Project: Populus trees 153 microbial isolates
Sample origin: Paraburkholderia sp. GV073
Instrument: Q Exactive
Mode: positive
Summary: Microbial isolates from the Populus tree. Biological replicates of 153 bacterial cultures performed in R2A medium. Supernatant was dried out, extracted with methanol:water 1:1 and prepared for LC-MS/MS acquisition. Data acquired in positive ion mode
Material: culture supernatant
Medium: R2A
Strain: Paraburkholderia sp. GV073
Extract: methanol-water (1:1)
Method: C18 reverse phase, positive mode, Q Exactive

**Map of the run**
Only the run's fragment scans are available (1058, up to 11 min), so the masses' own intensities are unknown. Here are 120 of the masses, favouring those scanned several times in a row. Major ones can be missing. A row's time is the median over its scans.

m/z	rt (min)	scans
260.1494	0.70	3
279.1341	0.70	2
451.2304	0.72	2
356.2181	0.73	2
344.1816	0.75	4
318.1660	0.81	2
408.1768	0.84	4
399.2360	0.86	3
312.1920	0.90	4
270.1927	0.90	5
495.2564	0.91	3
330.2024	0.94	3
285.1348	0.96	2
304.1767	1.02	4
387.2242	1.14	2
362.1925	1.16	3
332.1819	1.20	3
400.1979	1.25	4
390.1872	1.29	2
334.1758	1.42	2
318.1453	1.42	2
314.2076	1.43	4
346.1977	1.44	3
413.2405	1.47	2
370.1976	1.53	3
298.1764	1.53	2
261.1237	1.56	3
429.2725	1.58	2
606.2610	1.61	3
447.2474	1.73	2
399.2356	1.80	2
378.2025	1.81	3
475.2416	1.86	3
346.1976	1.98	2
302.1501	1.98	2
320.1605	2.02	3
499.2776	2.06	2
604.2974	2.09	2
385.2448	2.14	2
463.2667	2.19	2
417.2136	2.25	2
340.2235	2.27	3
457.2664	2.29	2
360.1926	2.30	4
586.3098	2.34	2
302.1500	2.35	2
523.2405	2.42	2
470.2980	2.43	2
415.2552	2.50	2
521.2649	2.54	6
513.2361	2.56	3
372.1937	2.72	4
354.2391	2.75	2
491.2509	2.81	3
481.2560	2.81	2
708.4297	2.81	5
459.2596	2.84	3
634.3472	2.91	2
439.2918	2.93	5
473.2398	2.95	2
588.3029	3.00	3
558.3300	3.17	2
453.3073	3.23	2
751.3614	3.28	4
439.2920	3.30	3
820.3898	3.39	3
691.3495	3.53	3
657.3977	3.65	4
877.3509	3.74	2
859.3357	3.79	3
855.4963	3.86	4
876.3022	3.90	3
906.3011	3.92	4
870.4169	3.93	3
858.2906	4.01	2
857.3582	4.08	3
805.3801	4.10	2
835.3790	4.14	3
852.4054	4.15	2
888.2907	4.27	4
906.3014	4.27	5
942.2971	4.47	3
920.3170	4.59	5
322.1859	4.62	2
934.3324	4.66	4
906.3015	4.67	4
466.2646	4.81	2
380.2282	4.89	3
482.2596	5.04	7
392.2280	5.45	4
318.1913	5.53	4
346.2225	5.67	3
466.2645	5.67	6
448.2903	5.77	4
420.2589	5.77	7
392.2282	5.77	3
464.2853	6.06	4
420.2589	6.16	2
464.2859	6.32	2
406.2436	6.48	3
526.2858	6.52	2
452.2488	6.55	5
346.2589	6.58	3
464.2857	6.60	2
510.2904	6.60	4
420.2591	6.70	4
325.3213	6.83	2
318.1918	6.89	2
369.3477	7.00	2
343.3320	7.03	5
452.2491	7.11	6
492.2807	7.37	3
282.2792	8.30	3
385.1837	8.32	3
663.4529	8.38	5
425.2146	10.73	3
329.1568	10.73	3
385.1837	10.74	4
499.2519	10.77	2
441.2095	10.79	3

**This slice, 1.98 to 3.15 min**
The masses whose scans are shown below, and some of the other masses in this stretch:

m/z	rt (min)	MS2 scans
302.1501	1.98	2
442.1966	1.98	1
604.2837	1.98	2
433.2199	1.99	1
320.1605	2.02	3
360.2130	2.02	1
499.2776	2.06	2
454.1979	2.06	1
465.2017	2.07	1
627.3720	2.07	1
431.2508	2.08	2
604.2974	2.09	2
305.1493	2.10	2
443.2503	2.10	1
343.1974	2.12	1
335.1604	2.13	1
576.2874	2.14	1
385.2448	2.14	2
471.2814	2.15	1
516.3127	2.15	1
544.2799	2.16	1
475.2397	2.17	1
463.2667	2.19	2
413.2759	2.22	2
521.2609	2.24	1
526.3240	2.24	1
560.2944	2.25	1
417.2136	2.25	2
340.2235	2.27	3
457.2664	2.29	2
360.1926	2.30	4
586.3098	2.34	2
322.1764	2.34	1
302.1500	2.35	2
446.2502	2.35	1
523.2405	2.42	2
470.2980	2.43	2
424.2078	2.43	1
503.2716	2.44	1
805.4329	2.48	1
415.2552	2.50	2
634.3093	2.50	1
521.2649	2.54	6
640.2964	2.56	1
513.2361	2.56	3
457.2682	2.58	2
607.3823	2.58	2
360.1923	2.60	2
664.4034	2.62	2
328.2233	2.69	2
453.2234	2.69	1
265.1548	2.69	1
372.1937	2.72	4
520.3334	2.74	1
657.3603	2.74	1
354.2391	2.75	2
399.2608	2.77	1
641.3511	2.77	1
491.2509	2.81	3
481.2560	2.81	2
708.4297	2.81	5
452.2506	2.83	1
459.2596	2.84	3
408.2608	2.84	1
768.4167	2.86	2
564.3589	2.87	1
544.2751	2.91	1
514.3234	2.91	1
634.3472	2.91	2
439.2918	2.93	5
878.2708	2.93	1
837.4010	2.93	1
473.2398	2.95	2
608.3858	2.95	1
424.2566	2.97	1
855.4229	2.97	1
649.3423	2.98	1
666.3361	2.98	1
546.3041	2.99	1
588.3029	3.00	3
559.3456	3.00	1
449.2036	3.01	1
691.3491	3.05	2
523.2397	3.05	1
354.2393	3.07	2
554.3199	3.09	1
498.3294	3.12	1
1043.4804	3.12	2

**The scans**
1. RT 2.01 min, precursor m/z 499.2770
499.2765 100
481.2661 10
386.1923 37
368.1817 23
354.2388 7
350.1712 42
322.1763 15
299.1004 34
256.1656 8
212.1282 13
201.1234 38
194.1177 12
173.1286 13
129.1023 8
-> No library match. Ranked ion formulas (unconfirmed): C23H39N4O8+ 0.53. The first would be C23H38N4O8 as [M+H]+. Assuming C23H39N4O8+: fragments: 481.2661 C23H37N4O7+, 386.1923 C17H28N3O7+, 368.1817 C17H26N3O6+, 354.2388 C18H32N3O4+, 350.1712 C17H24N3O5+, 322.1763 C16H24N3O4+, 256.1656 C12H22N3O3+, 212.1282 C11H18NO3+, 201.1234 C9H17N2O3+, 194.1177 C11H16NO2+, 173.1286 C8H17N2O2+. Mass differences fit H2O to 481.2661.

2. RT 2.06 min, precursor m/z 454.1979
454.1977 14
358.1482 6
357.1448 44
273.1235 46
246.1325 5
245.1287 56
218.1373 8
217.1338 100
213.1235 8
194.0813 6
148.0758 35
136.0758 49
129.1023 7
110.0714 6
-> C24H28N3O6+; most likely C24H27N3O6 as [M+H]+. No structure assigned. Likely class: Carboxylic acids and derivatives.
Peak formulas, by exact mass: 454.1977 C24H28N3O6+ precursor; 357.1448 C19H21N2O5+ (C5H7NO lost); 273.1235 C15H17N2O3+; 245.1287 C14H17N2O2+; 217.1338 C13H17N2O+; 213.1235 C10H17N2O3+; 194.0813 C10H12NO3+; 148.0758 C9H10NO+; 136.0758 C8H10NO+; 110.0714 C5H8N3+

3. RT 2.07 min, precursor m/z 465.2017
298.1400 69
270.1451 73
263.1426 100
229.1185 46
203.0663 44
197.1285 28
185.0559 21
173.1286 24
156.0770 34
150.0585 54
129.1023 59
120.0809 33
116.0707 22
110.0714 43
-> C18H33N4O8S+; most likely C18H32N4O8S as [M+H]+. No structure assigned. Likely class: Polypeptides.
Peak formulas, by exact mass: 298.1400 C13H20N3O5+; 270.1451 C12H20N3O4+; 263.1426 C11H23N2O3S+; 229.1185 C10H17N2O4+; 203.0663 C7H11N2O5+; 197.1285 C10H17N2O2+; 185.0559 C7H9N2O4+; 173.1286 C8H17N2O2+; 156.0770 C6H10N3O2+; 150.0585 C5H12NO2S+; 120.0809 C8H10N+; 116.0707 C5H10NO2+; 110.0714 C5H8N3+

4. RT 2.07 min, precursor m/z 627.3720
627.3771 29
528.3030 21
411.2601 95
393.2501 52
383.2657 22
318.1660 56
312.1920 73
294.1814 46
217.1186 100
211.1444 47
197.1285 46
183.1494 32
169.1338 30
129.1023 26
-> Tentatively CCC(C)C(NC(=O)C1CCCN1C(=O)C(N)C(C)C)C(=O)NC(C(=O)N1CCCC1C(=O)NC(C(=O)O)C(C)O)C(C)O or a related isomer (C29H50N6O9, [M+H]+). Likely class: Polypeptides.
Chance of each structure for C29H50N6O9 [M+H]+: CCC(C)C(NC(=O)C1CCCN1C(=O)C(N)C(C)C)C(=O)NC(C(=O)N1CCCC1C(=O)NC(C(=O)O)C(C)O)C(C)O: 0.38; CC(C)CC(NC(=O)C1CCCN1C(=O)C(N)C(C)C)C(=O)NC(C(=O)N1CCCC1C(=O)NC(C(=O)O)C(C)O)C(C)O (in silico): 0.04; none of these: 0.58
Peak formulas, by exact mass: 627.3771 C29H51N6O9+ precursor; 528.3030 C24H42N5O8+ (C5H9NO lost); 318.1660 C13H24N3O6+; 312.1920 C15H26N3O4+; 294.1814 C15H24N3O3+; 217.1186 C9H17N2O4+; 211.1444 C11H19N2O2+; 197.1285 C10H17N2O2+; 183.1494 C10H19N2O+; 169.1338 C9H17N2O+

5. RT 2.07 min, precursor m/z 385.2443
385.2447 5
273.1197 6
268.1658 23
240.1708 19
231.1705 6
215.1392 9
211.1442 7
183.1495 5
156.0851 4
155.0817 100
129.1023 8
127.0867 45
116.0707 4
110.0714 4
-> C18H33N4O5+; most likely C18H32N4O5 as [M+H]+. No structure assigned. Likely class: Polypeptides.
Peak formulas, by exact mass: 385.2447 C18H33N4O5+ precursor; 273.1197 C10H17N4O5+; 268.1658 C13H22N3O3+; 240.1708 C12H22N3O2+; 231.1705 C11H23N2O3+; 215.1392 C10H19N2O3+; 211.1442 C11H19N2O2+; 183.1495 C10H19N2O+; 155.0817 C7H11N2O2+; 127.0867 C6H11N2O+; 116.0707 C5H10NO2+; 110.0714 C5H8N3+

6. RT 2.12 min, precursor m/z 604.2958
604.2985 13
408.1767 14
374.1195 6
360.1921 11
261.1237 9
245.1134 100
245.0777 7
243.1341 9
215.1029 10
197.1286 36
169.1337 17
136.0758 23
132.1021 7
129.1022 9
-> C29H42N5O9+; most likely C29H41N5O9 as [M+H]+. No structure assigned. Likely class: Polypeptides.
Chance of each structure for C29H41N5O9 [M+H]+: CC(C)C(N)C(=O)N1CCCC1C(=O)NC(Cc1ccc(O)cc1)C(=O)N1CCCC1C(=O)NC(CCC(=O)O)C(=O)O (in silico): 0.22; none of these: 0.78
Peak formulas, by exact mass: 604.2985 C29H42N5O9+ precursor; 408.1767 C19H26N3O7+; 374.1195 C14H20N3O9+; 360.1921 C19H26N3O4+; 261.1237 C14H17N2O3+; 245.1134 C10H17N2O5+; 245.0777 C9H13N2O6+; 243.1341 C11H19N2O4+; 215.1029 C9H15N2O4+; 197.1286 C10H17N2O2+; 169.1337 C9H17N2O+; 136.0758 C8H10NO+; 132.1021 C6H14NO2+

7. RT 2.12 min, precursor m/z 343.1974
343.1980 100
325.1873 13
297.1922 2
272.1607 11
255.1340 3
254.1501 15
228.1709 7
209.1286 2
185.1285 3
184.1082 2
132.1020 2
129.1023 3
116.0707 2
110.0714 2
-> Best ion formula, uncertain: C15H27N4O5+.
Peak formulas, by exact mass: 343.1980 C15H27N4O5+ precursor; 325.1873 C15H25N4O4+ (H2O lost); 297.1922 C14H25N4O3+ (CH2O2 lost); 272.1607 C12H22N3O4+ (C3H5NO lost); 255.1340 C12H19N2O4+ (C3H8N2O lost); 254.1501 C12H20N3O3+ (C3H7NO2 lost); 228.1709 C11H22N3O2+; 209.1286 C11H17N2O2+; 185.1285 C9H17N2O2+; 184.1082 C8H14N3O2+; 132.1020 C6H14NO2+; 116.0707 C5H10NO2+; 110.0714 C5H8N3+

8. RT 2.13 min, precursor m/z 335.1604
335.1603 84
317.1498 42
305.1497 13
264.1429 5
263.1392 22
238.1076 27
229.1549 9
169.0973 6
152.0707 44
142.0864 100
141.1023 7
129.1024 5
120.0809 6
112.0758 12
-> C17H23N2O5+; most likely C17H22N2O5 as [M+H]+. No structure assigned. Likely class: Carboxylic acids and derivatives.
Peak formulas, by exact mass: 335.1603 C17H23N2O5+ precursor; 317.1498 C17H21N2O4+ (H2O lost); 305.1497 C16H21N2O4+ (CH2O lost); 263.1392 C14H19N2O3+ (C3H4O2 lost); 238.1076 C12H16NO4+ (C5H7NO lost); 169.0973 C8H13N2O2+; 152.0707 C8H10NO2+; 142.0864 C7H12NO2+; 141.1023 C7H13N2O+; 120.0809 C8H10N+; 112.0758 C6H10NO+

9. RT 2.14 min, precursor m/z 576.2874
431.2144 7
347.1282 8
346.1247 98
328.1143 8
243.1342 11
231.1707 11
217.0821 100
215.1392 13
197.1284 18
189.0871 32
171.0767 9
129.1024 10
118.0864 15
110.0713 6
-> C24H42N5O11+; most likely C24H41N5O11 as [M+H]+. No structure assigned. Likely class: Carboxylic acids and derivatives.
Peak formulas, by exact mass: 431.2144 C18H31N4O8+; 346.1247 C13H20N3O8+; 328.1143 C13H18N3O7+; 243.1342 C11H19N2O4+; 231.1707 C11H23N2O3+; 217.0821 C8H13N2O5+; 215.1392 C10H19N2O3+; 197.1284 C10H17N2O2+; 189.0871 C7H13N2O4+; 171.0767 C7H11N2O3+; 118.0864 C5H12NO2+; 110.0713 C5H8N3+

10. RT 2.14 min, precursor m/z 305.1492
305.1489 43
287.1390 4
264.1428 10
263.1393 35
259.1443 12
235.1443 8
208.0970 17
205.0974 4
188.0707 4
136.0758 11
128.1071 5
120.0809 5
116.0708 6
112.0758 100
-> C16H21N2O4+; most likely C16H20N2O4 as [M+H]+. No structure assigned. Likely class: Carboxylic acids and derivatives.
Chance of each structure for C16H20N2O4 [M+H]+: CC(=O)N1CCCC1C(=O)NC(Cc1ccccc1)C(=O)O: 0.22; CC(=O)NC(Cc1ccccc1)C(=O)N1CCCC1C(=O)O: 0.04; none of these: 0.74
Peak formulas, by exact mass: 305.1489 C16H21N2O4+ precursor; 287.1390 C16H19N2O3+ (H2O lost); 263.1393 C14H19N2O3+ (C2H2O lost); 259.1443 C15H19N2O2+ (CH2O2 lost); 235.1443 C13H19N2O2+ (C3H2O2 lost); 208.0970 C11H14NO3+ (C5H7NO lost); 205.0974 C11H13N2O2+; 136.0758 C8H10NO+; 128.1071 C7H14NO+; 120.0809 C8H10N+; 116.0708 C5H10NO2+; 112.0758 C6H10NO+

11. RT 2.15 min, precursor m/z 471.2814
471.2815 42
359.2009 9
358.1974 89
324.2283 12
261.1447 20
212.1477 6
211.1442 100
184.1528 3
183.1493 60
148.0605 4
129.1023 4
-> C22H39N4O7+; most likely C22H38N4O7 as [M+H]+. No structure assigned. Likely class: Polypeptides.
Peak formulas, by exact mass: 471.2815 C22H39N4O7+ precursor; 358.1974 C16H28N3O6+; 324.2283 C17H30N3O3+; 261.1447 C11H21N2O5+; 211.1442 C11H19N2O2+; 183.1493 C10H19N2O+; 148.0605 C5H10NO4+

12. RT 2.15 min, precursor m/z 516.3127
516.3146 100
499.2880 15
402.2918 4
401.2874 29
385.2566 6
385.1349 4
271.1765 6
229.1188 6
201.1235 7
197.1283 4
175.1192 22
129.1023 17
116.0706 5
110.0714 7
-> C22H42N7O7+; most likely C22H41N7O7 as [M+H]+. No structure assigned.
Peak formulas, by exact mass: 516.3146 C22H42N7O7+ precursor; 499.2880 C22H39N6O7+ (NH3 lost); 401.2874 C18H37N6O4+; 385.2566 C17H33N6O4+; 271.1765 C12H23N4O3+; 229.1188 C10H17N2O4+; 201.1235 C9H17N2O3+; 197.1283 C10H17N2O2+; 175.1192 C6H15N4O2+; 116.0706 C5H10NO2+; 110.0714 C5H8N3+

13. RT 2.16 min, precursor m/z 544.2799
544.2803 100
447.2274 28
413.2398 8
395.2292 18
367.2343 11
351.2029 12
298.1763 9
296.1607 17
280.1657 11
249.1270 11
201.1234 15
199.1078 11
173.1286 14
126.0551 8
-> C24H42N5O7S+; most likely C24H41N5O7S as [M+H]+. No structure assigned. Likely class: Polypeptides.
Chance of each structure for C24H41N5O7S [M+H]+: CSCCC(NC(=O)C(NC(=O)C(NC(=O)C1CCCN1C(=O)C1CCCN1)C(C)O)C(C)C)C(=O)O (in silico): 0.17; none of these: 0.83
Peak formulas, by exact mass: 544.2803 C24H42N5O7S+ precursor; 447.2274 C19H35N4O6S+ (C5H7NO lost); 413.2398 C19H33N4O6+; 395.2292 C19H31N4O5+; 367.2343 C18H31N4O4+; 351.2029 C17H27N4O4+; 298.1763 C14H24N3O4+; 296.1607 C14H22N3O4+; 280.1657 C14H22N3O3+; 201.1234 C9H17N2O3+; 199.1078 C9H15N2O3+; 173.1286 C8H17N2O2+; 126.0551 C6H8NO2+

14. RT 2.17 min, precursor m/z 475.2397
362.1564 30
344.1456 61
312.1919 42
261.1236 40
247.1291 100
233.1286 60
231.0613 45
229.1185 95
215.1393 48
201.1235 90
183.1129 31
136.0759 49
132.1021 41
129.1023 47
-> C20H35N4O9+; most likely C20H34N4O9 as [M+H]+. No structure assigned.
Peak formulas, by exact mass: 362.1564 C14H24N3O8+; 344.1456 C14H22N3O7+; 312.1919 C15H26N3O4+; 261.1236 C14H17N2O3+; 247.1291 C10H19N2O5+; 233.1286 C13H17N2O2+; 231.0613 C8H11N2O6+; 229.1185 C10H17N2O4+; 215.1393 C10H19N2O3+; 201.1235 C9H17N2O3+; 183.1129 C9H15N2O2+; 136.0759 C8H10NO+; 132.1021 C6H14NO2+

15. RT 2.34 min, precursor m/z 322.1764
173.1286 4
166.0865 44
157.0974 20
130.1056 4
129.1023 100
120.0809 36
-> C16H24N3O4+; most likely C16H23N3O4 as [M+H]+. No structure assigned.
Peak formulas, by exact mass: 173.1286 C8H17N2O2+; 166.0865 C9H12NO2+; 157.0974 C7H13N2O2+; 120.0809 C8H10N+

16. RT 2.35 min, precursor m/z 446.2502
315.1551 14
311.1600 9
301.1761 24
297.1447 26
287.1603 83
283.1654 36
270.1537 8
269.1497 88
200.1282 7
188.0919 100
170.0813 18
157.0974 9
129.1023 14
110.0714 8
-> C20H36N3O8+; most likely C20H35N3O8 as [M+H]+. No structure assigned.
Peak formulas, by exact mass: 315.1551 C14H23N2O6+; 311.1600 C15H23N2O5+; 301.1761 C14H25N2O5+; 297.1447 C14H21N2O5+; 287.1603 C13H23N2O5+; 283.1654 C14H23N2O4+; 269.1497 C13H21N2O4+; 200.1282 C10H18NO3+; 188.0919 C8H14NO4+; 170.0813 C8H12NO3+; 157.0974 C7H13N2O2+; 110.0714 C5H8N3+

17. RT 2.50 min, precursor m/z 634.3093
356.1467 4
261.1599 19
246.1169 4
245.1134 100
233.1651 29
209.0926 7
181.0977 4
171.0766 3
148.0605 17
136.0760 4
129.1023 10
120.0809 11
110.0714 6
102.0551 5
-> C30H44N5O10+; most likely C30H43N5O10 as [M+H]+. No structure assigned. Likely class: Polypeptides.
Peak formulas, by exact mass: 261.1599 C15H21N2O2+; 245.1134 C10H17N2O5+; 233.1651 C14H21N2O+; 209.0926 C10H13N2O3+; 148.0605 C5H10NO4+; 136.0760 C8H10NO+; 120.0809 C8H10N+; 110.0714 C5H8N3+; 102.0551 C4H8NO2+

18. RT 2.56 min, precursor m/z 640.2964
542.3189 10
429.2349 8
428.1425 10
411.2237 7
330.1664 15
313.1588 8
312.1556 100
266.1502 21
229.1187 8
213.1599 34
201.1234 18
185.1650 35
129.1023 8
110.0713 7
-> C25H47N5O12P+; most likely C25H46N5O12P as [M+H]+. No structure assigned.
Peak formulas, by exact mass: 542.3189 C25H44N5O8+ (H3PO4 lost); 428.1425 C14H27N3O10P+; 330.1664 C14H24N3O6+; 312.1556 C14H22N3O5+; 266.1502 C13H20N3O3+; 229.1187 C10H17N2O4+; 213.1599 C11H21N2O2+; 201.1234 C9H17N2O3+; 185.1650 C10H21N2O+; 110.0713 C5H8N3+

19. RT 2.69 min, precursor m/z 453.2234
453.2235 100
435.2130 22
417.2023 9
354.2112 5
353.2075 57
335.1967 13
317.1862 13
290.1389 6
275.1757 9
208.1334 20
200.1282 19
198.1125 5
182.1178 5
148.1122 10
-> C22H33N2O8+; most likely C22H32N2O8 as [M+H]+. No structure assigned.
Peak formulas, by exact mass: 453.2235 C22H33N2O8+ precursor; 435.2130 C22H31N2O7+ (H2O lost); 417.2023 C22H29N2O6+ (2 H2O lost); 353.2075 C18H29N2O5+; 335.1967 C18H27N2O4+; 317.1862 C18H25N2O3+; 290.1389 C16H20NO4+; 275.1757 C16H23N2O2+; 208.1334 C12H18NO2+; 200.1282 C10H18NO3+; 198.1125 C10H16NO3+; 182.1178 C10H16NO2+; 148.1122 C10H14N+

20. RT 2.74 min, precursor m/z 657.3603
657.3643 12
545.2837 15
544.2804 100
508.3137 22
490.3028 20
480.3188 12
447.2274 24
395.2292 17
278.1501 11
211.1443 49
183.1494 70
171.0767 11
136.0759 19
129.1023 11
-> Best ion formula, uncertain: C33H49N6O8+.
Peak formulas, by exact mass: 657.3643 C33H49N6O8+ precursor; 544.2804 C32H38N3O5+; 508.3137 C25H42N5O6+; 490.3028 C25H40N5O5+; 480.3188 C24H42N5O5+; 447.2274 C27H31N2O4+; 395.2292 C19H31N4O5+; 278.1501 C14H20N3O3+; 211.1443 C11H19N2O2+; 183.1494 C10H19N2O+; 171.0767 C7H11N2O3+; 136.0759 C8H10NO+

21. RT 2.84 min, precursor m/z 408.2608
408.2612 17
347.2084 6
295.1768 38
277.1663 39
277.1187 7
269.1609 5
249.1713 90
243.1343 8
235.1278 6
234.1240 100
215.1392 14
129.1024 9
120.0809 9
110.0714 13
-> C20H34N5O4+; most likely C20H33N5O4 as [M+H]+. No structure assigned.
Peak formulas, by exact mass: 408.2612 C20H34N5O4+ precursor; 347.2084 C18H27N4O3+ (C2H7NO lost); 295.1768 C14H23N4O3+; 277.1663 C14H21N4O2+; 277.1187 C14H17N2O4+; 269.1609 C12H21N4O3+; 249.1713 C13H21N4O+; 243.1343 C11H19N2O4+; 234.1240 C12H16N3O2+; 215.1392 C10H19N2O3+; 120.0809 C8H10N+; 110.0714 C5H8N3+

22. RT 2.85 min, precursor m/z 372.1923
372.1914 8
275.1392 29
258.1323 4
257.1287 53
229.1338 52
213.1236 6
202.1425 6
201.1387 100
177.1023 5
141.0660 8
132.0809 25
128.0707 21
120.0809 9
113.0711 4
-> C20H26N3O4+; most likely C20H25N3O4 as [M+H]+. No structure assigned. Likely class: Carboxylic acids and derivatives.
Peak formulas, by exact mass: 372.1914 C20H26N3O4+ precursor; 275.1392 C15H19N2O3+ (C5H7NO lost); 257.1287 C15H17N2O2+; 229.1338 C14H17N2O+; 213.1236 C10H17N2O3+; 201.1387 C13H17N2+; 177.1023 C10H13N2O+; 141.0660 C6H9N2O2+; 132.0809 C9H10N+; 128.0707 C6H10NO2+; 120.0809 C8H10N+; 113.0711 C5H9N2O+

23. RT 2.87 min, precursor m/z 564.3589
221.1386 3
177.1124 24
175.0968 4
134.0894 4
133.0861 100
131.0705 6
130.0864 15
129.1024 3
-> Best structure, with high confidence: dodecaethylene glycol, OCCOCCOCCOCCOCCOCCOCCOCCOCCOCCOCCOCCO (C24H50O13, [M+NH4]+). Likely class: Organooxygen compounds.
Chance of each structure for C24H50O13 [M+NH4]+: dodecaethylene glycol, OCCOCCOCCOCCOCCOCCOCCOCCOCCOCCOCCOCCO: 0.90; none of these: 0.10
Peak formulas, by exact mass: 177.1124 C8H17O4+ (piece *CCOCCOCCOCCO); 133.0861 C6H13O3+ (piece *CCOCCOCCO); 131.0705 C6H11O3+

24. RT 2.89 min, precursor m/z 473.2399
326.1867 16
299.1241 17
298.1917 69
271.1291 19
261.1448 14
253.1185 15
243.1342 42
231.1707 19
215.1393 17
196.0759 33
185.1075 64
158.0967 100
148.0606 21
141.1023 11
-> C24H33N4O6+; most likely C24H32N4O6 as [M+H]+. No structure assigned.
Peak formulas, by exact mass: 326.1867 C19H24N3O2+; 299.1241 C13H19N2O6+; 298.1917 C18H24N3O+; 271.1291 C12H19N2O5+; 261.1448 C11H21N2O5+; 253.1185 C12H17N2O4+; 243.1342 C11H19N2O4+; 231.1707 C11H23N2O3+; 215.1393 C10H19N2O3+; 196.0759 C13H10NO+; 185.1075 C12H13N2+; 158.0967 C11H12N+; 148.0606 C5H10NO4+; 141.1023 C7H13N2O+

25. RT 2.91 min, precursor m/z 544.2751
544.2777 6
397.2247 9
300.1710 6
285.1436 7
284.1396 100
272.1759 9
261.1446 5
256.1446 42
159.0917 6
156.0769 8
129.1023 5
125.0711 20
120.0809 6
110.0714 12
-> C27H38N5O7+; most likely C27H37N5O7 as [M+H]+. No structure assigned. Likely class: Polypeptides.
Peak formulas, by exact mass: 544.2777 C27H38N5O7+ precursor; 397.2247 C22H29N4O3+; 300.1710 C17H22N3O2+; 284.1396 C16H18N3O2+; 272.1759 C16H22N3O+; 261.1446 C11H21N2O5+; 256.1446 C15H18N3O+; 159.0917 C10H11N2+; 156.0769 C6H10N3O2+; 125.0711 C6H9N2O+; 120.0809 C8H10N+; 110.0714 C5H8N3+

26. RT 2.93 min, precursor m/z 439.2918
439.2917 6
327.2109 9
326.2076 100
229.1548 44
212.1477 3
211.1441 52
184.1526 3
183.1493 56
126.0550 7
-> C22H39N4O5+; most likely C22H38N4O5 as [M+H]+. No structure assigned. Likely class: Polypeptides.
Chance of each structure for C22H38N4O5 [M+H]+: CC(C)CC(N)C(=O)N1CCCC1C(=O)N1CCCC1C(=O)NC(CC(C)C)C(=O)O: 0.09; CCC(C)C(N)C(=O)N1CCCC1C(=O)N1CCCC1C(=O)NC(CC(C)C)C(=O)O (in silico): 0.07; CCC(C)C(NC(=O)C1CCCN1C(=O)C1CCCN1C(=O)C(N)CC(C)C)C(=O)O (in silico): 0.04; CCC(C)C(N)C(=O)N1CCCC1C(=O)N1CCCC1C(=O)NC(C(=O)O)C(C)CC (in silico): 0.04; none of these: 0.76
Peak formulas, by exact mass: 439.2917 C22H39N4O5+ precursor; 326.2076 C16H28N3O4+; 229.1548 C11H21N2O3+; 211.1441 C11H19N2O2+; 183.1493 C10H19N2O+; 126.0550 C6H8NO2+

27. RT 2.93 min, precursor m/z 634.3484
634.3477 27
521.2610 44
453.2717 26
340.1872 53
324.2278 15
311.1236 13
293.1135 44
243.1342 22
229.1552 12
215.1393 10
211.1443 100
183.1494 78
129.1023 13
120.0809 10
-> C31H48N5O9+; most likely C31H47N5O9 as [M+H]+. No structure assigned. Likely class: Polypeptides.
Peak formulas, by exact mass: 634.3477 C31H48N5O9+ precursor; 521.2610 C25H37N4O8+; 453.2717 C22H37N4O6+; 340.1872 C16H26N3O5+; 324.2278 C17H30N3O3+; 311.1236 C14H19N2O6+; 293.1135 C14H17N2O5+; 243.1342 C11H19N2O4+; 229.1552 C11H21N2O3+; 215.1393 C10H19N2O3+; 211.1443 C11H19N2O2+; 183.1494 C10H19N2O+; 120.0809 C8H10N+

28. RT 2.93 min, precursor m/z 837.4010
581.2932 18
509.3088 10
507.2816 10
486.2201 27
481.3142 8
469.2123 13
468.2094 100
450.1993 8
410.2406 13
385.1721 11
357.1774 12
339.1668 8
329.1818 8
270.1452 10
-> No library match. Formula: undetermined.

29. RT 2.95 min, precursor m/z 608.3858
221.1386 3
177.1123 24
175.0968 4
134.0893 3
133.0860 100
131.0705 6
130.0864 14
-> Composition C26H58NO14+; not identified further. Likely class: Organooxygen compounds.
Peak formulas, by exact mass: 177.1123 C8H17O4+; 175.0968 C8H15O4+; 133.0860 C6H13O3+; 131.0705 C6H11O3+

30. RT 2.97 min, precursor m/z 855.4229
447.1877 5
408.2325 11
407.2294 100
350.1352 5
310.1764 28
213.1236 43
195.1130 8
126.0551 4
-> Best ion formula, uncertain: C38H64N4NaO16+. This ion alone may not settle the call.
Peak formulas, by exact mass: 350.1352 C16H20N3O6+; 310.1764 C15H24N3O4+; 213.1236 C10H17N2O3+; 195.1130 C10H15N2O2+

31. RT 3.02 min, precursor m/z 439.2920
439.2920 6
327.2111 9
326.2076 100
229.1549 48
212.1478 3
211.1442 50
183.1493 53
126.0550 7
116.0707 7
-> C22H39N4O5+; most likely C22H38N4O5 as [M+H]+. No structure assigned. Likely class: Polypeptides.
Chance of each structure for C22H38N4O5 [M+H]+: CC(C)CC(N)C(=O)N1CCCC1C(=O)N1CCCC1C(=O)NC(CC(C)C)C(=O)O: 0.09; CCC(C)C(N)C(=O)N1CCCC1C(=O)N1CCCC1C(=O)NC(CC(C)C)C(=O)O (in silico): 0.07; CCC(C)C(NC(=O)C1CCCN1C(=O)C1CCCN1C(=O)C(N)CC(C)C)C(=O)O (in silico): 0.04; CCC(C)C(N)C(=O)N1CCCC1C(=O)N1CCCC1C(=O)NC(C(=O)O)C(C)CC (in silico): 0.04; none of these: 0.76
Peak formulas, by exact mass: 439.2920 C22H39N4O5+ precursor; 326.2076 C16H28N3O4+; 229.1549 C11H21N2O3+; 211.1442 C11H19N2O2+; 183.1493 C10H19N2O+; 126.0550 C6H8NO2+; 116.0707 C5H10NO2+

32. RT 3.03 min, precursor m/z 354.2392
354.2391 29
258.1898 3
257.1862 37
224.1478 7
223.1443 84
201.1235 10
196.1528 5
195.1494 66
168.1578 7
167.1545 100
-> C18H32N3O4+; most likely C18H31N3O4 as [M+H]+. No structure assigned. Likely class: Carboxylic acids and derivatives.
Peak formulas, by exact mass: 354.2391 C18H32N3O4+ precursor; 257.1862 C13H25N2O3+ (C5H7NO lost); 223.1443 C12H19N2O2+; 201.1235 C9H17N2O3+; 195.1494 C11H19N2O+; 167.1545 C10H19N2+

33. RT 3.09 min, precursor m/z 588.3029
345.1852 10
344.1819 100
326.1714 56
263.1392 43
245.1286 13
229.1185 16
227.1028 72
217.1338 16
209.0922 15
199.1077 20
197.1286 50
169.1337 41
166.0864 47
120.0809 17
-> C29H42N5O8+; most likely C29H41N5O8 as [M+H]+. No structure assigned. Likely class: Polypeptides.
Peak formulas, by exact mass: 344.1819 C15H26N3O6+; 326.1714 C15H24N3O5+; 263.1392 C14H19N2O3+; 245.1286 C14H17N2O2+; 229.1185 C10H17N2O4+; 227.1028 C10H15N2O4+; 217.1338 C13H17N2O+; 209.0922 C10H13N2O3+; 199.1077 C9H15N2O3+; 197.1286 C10H17N2O2+; 169.1337 C9H17N2O+; 166.0864 C9H12NO2+; 120.0809 C8H10N+

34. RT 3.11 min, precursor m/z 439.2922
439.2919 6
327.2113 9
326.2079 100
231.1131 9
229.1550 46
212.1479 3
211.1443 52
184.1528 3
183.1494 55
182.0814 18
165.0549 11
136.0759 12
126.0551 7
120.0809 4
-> C22H39N4O5+; most likely C22H38N4O5 as [M+H]+. No structure assigned. Likely class: Polypeptides.
Chance of each structure for C22H38N4O5 [M+H]+: CC(C)CC(N)C(=O)N1CCCC1C(=O)N1CCCC1C(=O)NC(CC(C)C)C(=O)O: 0.09; CCC(C)C(N)C(=O)N1CCCC1C(=O)N1CCCC1C(=O)NC(CC(C)C)C(=O)O (in silico): 0.07; CCC(C)C(NC(=O)C1CCCN1C(=O)C1CCCN1C(=O)C(N)CC(C)C)C(=O)O (in silico): 0.04; CCC(C)C(N)C(=O)N1CCCC1C(=O)N1CCCC1C(=O)NC(C(=O)O)C(C)CC (in silico): 0.04; none of these: 0.76
Peak formulas, by exact mass: 439.2919 C22H39N4O5+ precursor; 326.2079 C16H28N3O4+; 231.1131 C13H15N2O2+; 229.1550 C11H21N2O3+; 211.1443 C11H19N2O2+; 183.1494 C10H19N2O+; 182.0814 C9H12NO3+; 165.0549 C9H9O3+; 136.0759 C8H10NO+; 126.0551 C6H8NO2+; 120.0809 C8H10N+

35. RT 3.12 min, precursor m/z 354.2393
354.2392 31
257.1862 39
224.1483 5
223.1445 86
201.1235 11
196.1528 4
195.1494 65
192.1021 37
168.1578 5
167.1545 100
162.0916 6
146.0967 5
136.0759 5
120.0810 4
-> C18H32N3O4+; most likely C18H31N3O4 as [M+H]+. No structure assigned. Likely class: Carboxylic acids and derivatives.
Peak formulas, by exact mass: 354.2392 C18H32N3O4+ precursor; 257.1862 C13H25N2O3+ (C5H7NO lost); 223.1445 C12H19N2O2+; 201.1235 C9H17N2O3+; 195.1494 C11H19N2O+; 192.1021 C11H14NO2+; 167.1545 C10H19N2+; 162.0916 C10H12NO+; 146.0967 C10H12N+; 136.0759 C8H10NO+

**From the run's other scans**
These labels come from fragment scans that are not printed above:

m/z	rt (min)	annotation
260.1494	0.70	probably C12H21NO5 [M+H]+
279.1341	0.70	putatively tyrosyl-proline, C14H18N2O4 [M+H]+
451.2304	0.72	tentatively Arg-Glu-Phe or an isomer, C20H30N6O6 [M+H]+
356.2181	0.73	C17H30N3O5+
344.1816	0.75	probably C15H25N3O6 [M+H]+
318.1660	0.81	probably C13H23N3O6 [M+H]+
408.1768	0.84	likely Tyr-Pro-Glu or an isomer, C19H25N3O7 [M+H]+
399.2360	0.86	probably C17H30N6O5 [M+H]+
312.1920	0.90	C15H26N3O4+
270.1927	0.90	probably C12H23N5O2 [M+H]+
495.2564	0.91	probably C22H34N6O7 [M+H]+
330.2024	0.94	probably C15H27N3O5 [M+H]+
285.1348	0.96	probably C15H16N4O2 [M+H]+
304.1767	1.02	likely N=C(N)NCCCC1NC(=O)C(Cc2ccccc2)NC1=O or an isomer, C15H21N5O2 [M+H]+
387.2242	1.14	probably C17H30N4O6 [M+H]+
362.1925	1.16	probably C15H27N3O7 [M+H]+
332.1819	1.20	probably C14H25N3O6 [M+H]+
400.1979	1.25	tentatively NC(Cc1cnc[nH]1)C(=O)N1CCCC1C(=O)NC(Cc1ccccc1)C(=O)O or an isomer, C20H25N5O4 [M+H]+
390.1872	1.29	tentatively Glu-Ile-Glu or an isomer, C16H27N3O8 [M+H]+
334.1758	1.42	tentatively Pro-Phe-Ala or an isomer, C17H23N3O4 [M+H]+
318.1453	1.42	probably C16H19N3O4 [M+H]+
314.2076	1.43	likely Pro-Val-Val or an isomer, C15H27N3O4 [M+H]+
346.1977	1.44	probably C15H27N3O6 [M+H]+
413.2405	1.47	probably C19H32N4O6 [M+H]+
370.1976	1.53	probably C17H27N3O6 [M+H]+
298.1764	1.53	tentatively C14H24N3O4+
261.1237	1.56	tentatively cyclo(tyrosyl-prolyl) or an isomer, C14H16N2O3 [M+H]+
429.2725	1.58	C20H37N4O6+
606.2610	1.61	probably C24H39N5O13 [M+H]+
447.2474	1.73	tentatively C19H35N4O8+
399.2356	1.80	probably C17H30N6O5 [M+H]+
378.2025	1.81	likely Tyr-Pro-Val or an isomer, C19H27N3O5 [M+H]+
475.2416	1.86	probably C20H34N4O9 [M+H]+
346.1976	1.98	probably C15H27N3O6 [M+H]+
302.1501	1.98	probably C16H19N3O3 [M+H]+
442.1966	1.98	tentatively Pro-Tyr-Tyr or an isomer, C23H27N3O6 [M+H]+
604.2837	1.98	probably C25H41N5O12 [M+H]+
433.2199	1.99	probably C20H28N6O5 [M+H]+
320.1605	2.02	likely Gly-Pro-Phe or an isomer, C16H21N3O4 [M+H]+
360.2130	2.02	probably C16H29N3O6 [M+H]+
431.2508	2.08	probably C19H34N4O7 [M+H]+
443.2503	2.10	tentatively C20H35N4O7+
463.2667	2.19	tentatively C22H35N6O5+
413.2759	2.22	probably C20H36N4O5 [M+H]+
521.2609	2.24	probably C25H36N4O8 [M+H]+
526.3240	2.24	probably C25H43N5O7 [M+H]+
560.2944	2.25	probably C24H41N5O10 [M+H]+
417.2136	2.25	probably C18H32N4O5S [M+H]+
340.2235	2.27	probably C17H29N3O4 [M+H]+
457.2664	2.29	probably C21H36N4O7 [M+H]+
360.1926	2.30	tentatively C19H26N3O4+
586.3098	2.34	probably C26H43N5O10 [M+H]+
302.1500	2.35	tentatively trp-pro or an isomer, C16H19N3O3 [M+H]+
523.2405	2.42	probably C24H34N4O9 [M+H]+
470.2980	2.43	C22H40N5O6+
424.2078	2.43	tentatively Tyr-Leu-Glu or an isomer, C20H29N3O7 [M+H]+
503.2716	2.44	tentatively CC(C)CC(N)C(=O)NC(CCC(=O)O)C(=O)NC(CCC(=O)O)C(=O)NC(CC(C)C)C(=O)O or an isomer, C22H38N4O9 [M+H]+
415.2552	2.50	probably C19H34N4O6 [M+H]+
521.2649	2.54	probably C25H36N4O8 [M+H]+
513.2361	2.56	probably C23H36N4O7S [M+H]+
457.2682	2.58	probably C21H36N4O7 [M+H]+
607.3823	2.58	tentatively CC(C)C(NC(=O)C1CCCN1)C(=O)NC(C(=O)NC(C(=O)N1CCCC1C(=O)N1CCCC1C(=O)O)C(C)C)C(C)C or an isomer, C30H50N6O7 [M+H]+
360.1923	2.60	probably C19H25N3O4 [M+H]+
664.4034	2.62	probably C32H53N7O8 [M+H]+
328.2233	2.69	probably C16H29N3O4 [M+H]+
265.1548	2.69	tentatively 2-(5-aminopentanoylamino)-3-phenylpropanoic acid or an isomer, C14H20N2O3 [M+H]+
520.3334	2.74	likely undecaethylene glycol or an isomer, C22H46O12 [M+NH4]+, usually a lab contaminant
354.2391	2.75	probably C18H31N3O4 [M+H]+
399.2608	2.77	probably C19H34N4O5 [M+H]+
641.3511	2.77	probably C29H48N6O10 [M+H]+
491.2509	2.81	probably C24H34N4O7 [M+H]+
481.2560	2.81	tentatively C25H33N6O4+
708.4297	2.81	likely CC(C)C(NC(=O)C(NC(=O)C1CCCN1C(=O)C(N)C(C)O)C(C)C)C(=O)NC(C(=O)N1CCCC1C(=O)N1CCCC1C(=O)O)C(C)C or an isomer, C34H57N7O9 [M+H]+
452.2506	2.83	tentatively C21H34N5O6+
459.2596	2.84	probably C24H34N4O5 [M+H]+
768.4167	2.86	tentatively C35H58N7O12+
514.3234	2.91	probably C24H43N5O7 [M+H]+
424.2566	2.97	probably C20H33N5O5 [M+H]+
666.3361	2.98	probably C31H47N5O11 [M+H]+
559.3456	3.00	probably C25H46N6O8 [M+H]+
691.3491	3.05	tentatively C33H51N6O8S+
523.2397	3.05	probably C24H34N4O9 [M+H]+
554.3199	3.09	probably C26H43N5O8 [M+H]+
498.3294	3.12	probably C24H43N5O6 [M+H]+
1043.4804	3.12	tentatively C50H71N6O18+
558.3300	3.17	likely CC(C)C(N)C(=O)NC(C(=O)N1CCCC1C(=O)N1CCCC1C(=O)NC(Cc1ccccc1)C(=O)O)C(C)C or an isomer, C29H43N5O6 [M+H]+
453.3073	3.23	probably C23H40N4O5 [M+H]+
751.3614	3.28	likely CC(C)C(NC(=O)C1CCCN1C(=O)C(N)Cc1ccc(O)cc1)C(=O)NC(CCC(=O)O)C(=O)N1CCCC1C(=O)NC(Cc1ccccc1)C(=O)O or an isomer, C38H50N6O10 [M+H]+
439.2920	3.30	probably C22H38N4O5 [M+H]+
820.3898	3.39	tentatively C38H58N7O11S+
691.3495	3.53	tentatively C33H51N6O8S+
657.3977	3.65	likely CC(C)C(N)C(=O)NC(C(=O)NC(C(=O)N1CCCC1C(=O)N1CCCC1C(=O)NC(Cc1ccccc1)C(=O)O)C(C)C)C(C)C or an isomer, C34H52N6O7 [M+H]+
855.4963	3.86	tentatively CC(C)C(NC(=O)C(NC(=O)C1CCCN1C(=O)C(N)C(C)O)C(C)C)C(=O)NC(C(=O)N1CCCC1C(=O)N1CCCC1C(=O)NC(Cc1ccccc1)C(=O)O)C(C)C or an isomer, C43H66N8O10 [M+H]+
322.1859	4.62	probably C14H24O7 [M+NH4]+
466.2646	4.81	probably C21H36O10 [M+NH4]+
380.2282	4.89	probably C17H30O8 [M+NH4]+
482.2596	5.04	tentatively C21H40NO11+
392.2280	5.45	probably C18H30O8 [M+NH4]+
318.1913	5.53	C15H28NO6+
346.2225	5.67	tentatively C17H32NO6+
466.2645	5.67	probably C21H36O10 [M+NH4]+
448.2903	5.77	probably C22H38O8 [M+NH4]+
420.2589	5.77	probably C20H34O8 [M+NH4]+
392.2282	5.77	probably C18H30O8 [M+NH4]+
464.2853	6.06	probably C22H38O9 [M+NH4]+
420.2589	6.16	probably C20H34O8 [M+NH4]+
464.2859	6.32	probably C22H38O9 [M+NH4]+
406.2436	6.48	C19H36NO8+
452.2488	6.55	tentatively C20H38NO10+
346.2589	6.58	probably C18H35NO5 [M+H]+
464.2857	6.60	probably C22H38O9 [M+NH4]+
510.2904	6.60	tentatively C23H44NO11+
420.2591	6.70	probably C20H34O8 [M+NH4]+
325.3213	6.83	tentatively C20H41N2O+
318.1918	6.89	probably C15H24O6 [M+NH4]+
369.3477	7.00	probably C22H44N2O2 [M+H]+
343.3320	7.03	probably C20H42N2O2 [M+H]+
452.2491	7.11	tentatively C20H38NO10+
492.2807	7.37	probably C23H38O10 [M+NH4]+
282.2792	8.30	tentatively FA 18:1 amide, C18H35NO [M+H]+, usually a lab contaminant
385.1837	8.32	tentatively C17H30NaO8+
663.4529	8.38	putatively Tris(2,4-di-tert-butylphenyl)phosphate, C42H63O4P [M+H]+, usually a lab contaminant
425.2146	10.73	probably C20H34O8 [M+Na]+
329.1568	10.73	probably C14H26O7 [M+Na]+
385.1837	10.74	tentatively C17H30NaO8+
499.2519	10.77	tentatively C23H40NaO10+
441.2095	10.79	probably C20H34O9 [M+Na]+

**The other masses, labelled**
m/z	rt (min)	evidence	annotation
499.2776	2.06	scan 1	unlabelled
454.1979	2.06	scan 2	probably C24H27N3O6 [M+H]+
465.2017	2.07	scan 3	probably C18H32N4O8S [M+H]+
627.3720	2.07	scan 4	tentatively CCC(C)C(NC(=O)C1CCCN1C(=O)C(N)C(C)C)C(=O)NC(C(=O)N1CCCC1C(=O)NC(C(=O)O)C(C)O)C(C)O or an isomer, C29H50N6O9 [M+H]+
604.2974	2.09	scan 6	probably C29H41N5O9 [M+H]+
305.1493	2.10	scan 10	probably C16H20N2O4 [M+H]+
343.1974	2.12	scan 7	tentatively C15H27N4O5+
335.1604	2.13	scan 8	probably C17H22N2O5 [M+H]+
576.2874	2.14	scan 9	probably C24H41N5O11 [M+H]+
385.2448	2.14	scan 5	probably C18H32N4O5 [M+H]+
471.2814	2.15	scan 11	probably C22H38N4O7 [M+H]+
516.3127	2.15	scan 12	probably C22H41N7O7 [M+H]+
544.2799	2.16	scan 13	probably C24H41N5O7S [M+H]+
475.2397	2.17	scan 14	probably C20H34N4O9 [M+H]+
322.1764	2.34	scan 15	probably C16H23N3O4 [M+H]+
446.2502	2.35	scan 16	probably C20H35N3O8 [M+H]+
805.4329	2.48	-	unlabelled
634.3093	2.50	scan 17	probably C30H43N5O10 [M+H]+
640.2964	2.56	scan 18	probably C25H46N5O12P [M+H]+
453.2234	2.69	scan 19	probably C22H32N2O8 [M+H]+
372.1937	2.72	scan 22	probably C20H25N3O4 [M+H]+
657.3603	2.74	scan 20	tentatively C33H49N6O8+
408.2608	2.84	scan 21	probably C20H33N5O4 [M+H]+
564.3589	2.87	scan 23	dodecaethylene glycol, C24H50O13 [M+NH4]+, usually a lab contaminant
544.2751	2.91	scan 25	probably C27H37N5O7 [M+H]+
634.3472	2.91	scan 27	probably C31H47N5O9 [M+H]+
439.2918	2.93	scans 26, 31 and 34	probably C22H38N4O5 [M+H]+
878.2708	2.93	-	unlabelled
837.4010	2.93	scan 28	unlabelled
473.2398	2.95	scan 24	probably C24H32N4O6 [M+H]+
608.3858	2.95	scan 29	C26H58NO14+, in a PEG-type series, so probably a contaminant
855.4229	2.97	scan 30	tentatively C38H64N4NaO16+
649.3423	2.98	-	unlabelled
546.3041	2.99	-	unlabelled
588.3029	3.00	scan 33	probably C29H41N5O8 [M+H]+
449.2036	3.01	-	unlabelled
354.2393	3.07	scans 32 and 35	probably C18H31N3O4 [M+H]+
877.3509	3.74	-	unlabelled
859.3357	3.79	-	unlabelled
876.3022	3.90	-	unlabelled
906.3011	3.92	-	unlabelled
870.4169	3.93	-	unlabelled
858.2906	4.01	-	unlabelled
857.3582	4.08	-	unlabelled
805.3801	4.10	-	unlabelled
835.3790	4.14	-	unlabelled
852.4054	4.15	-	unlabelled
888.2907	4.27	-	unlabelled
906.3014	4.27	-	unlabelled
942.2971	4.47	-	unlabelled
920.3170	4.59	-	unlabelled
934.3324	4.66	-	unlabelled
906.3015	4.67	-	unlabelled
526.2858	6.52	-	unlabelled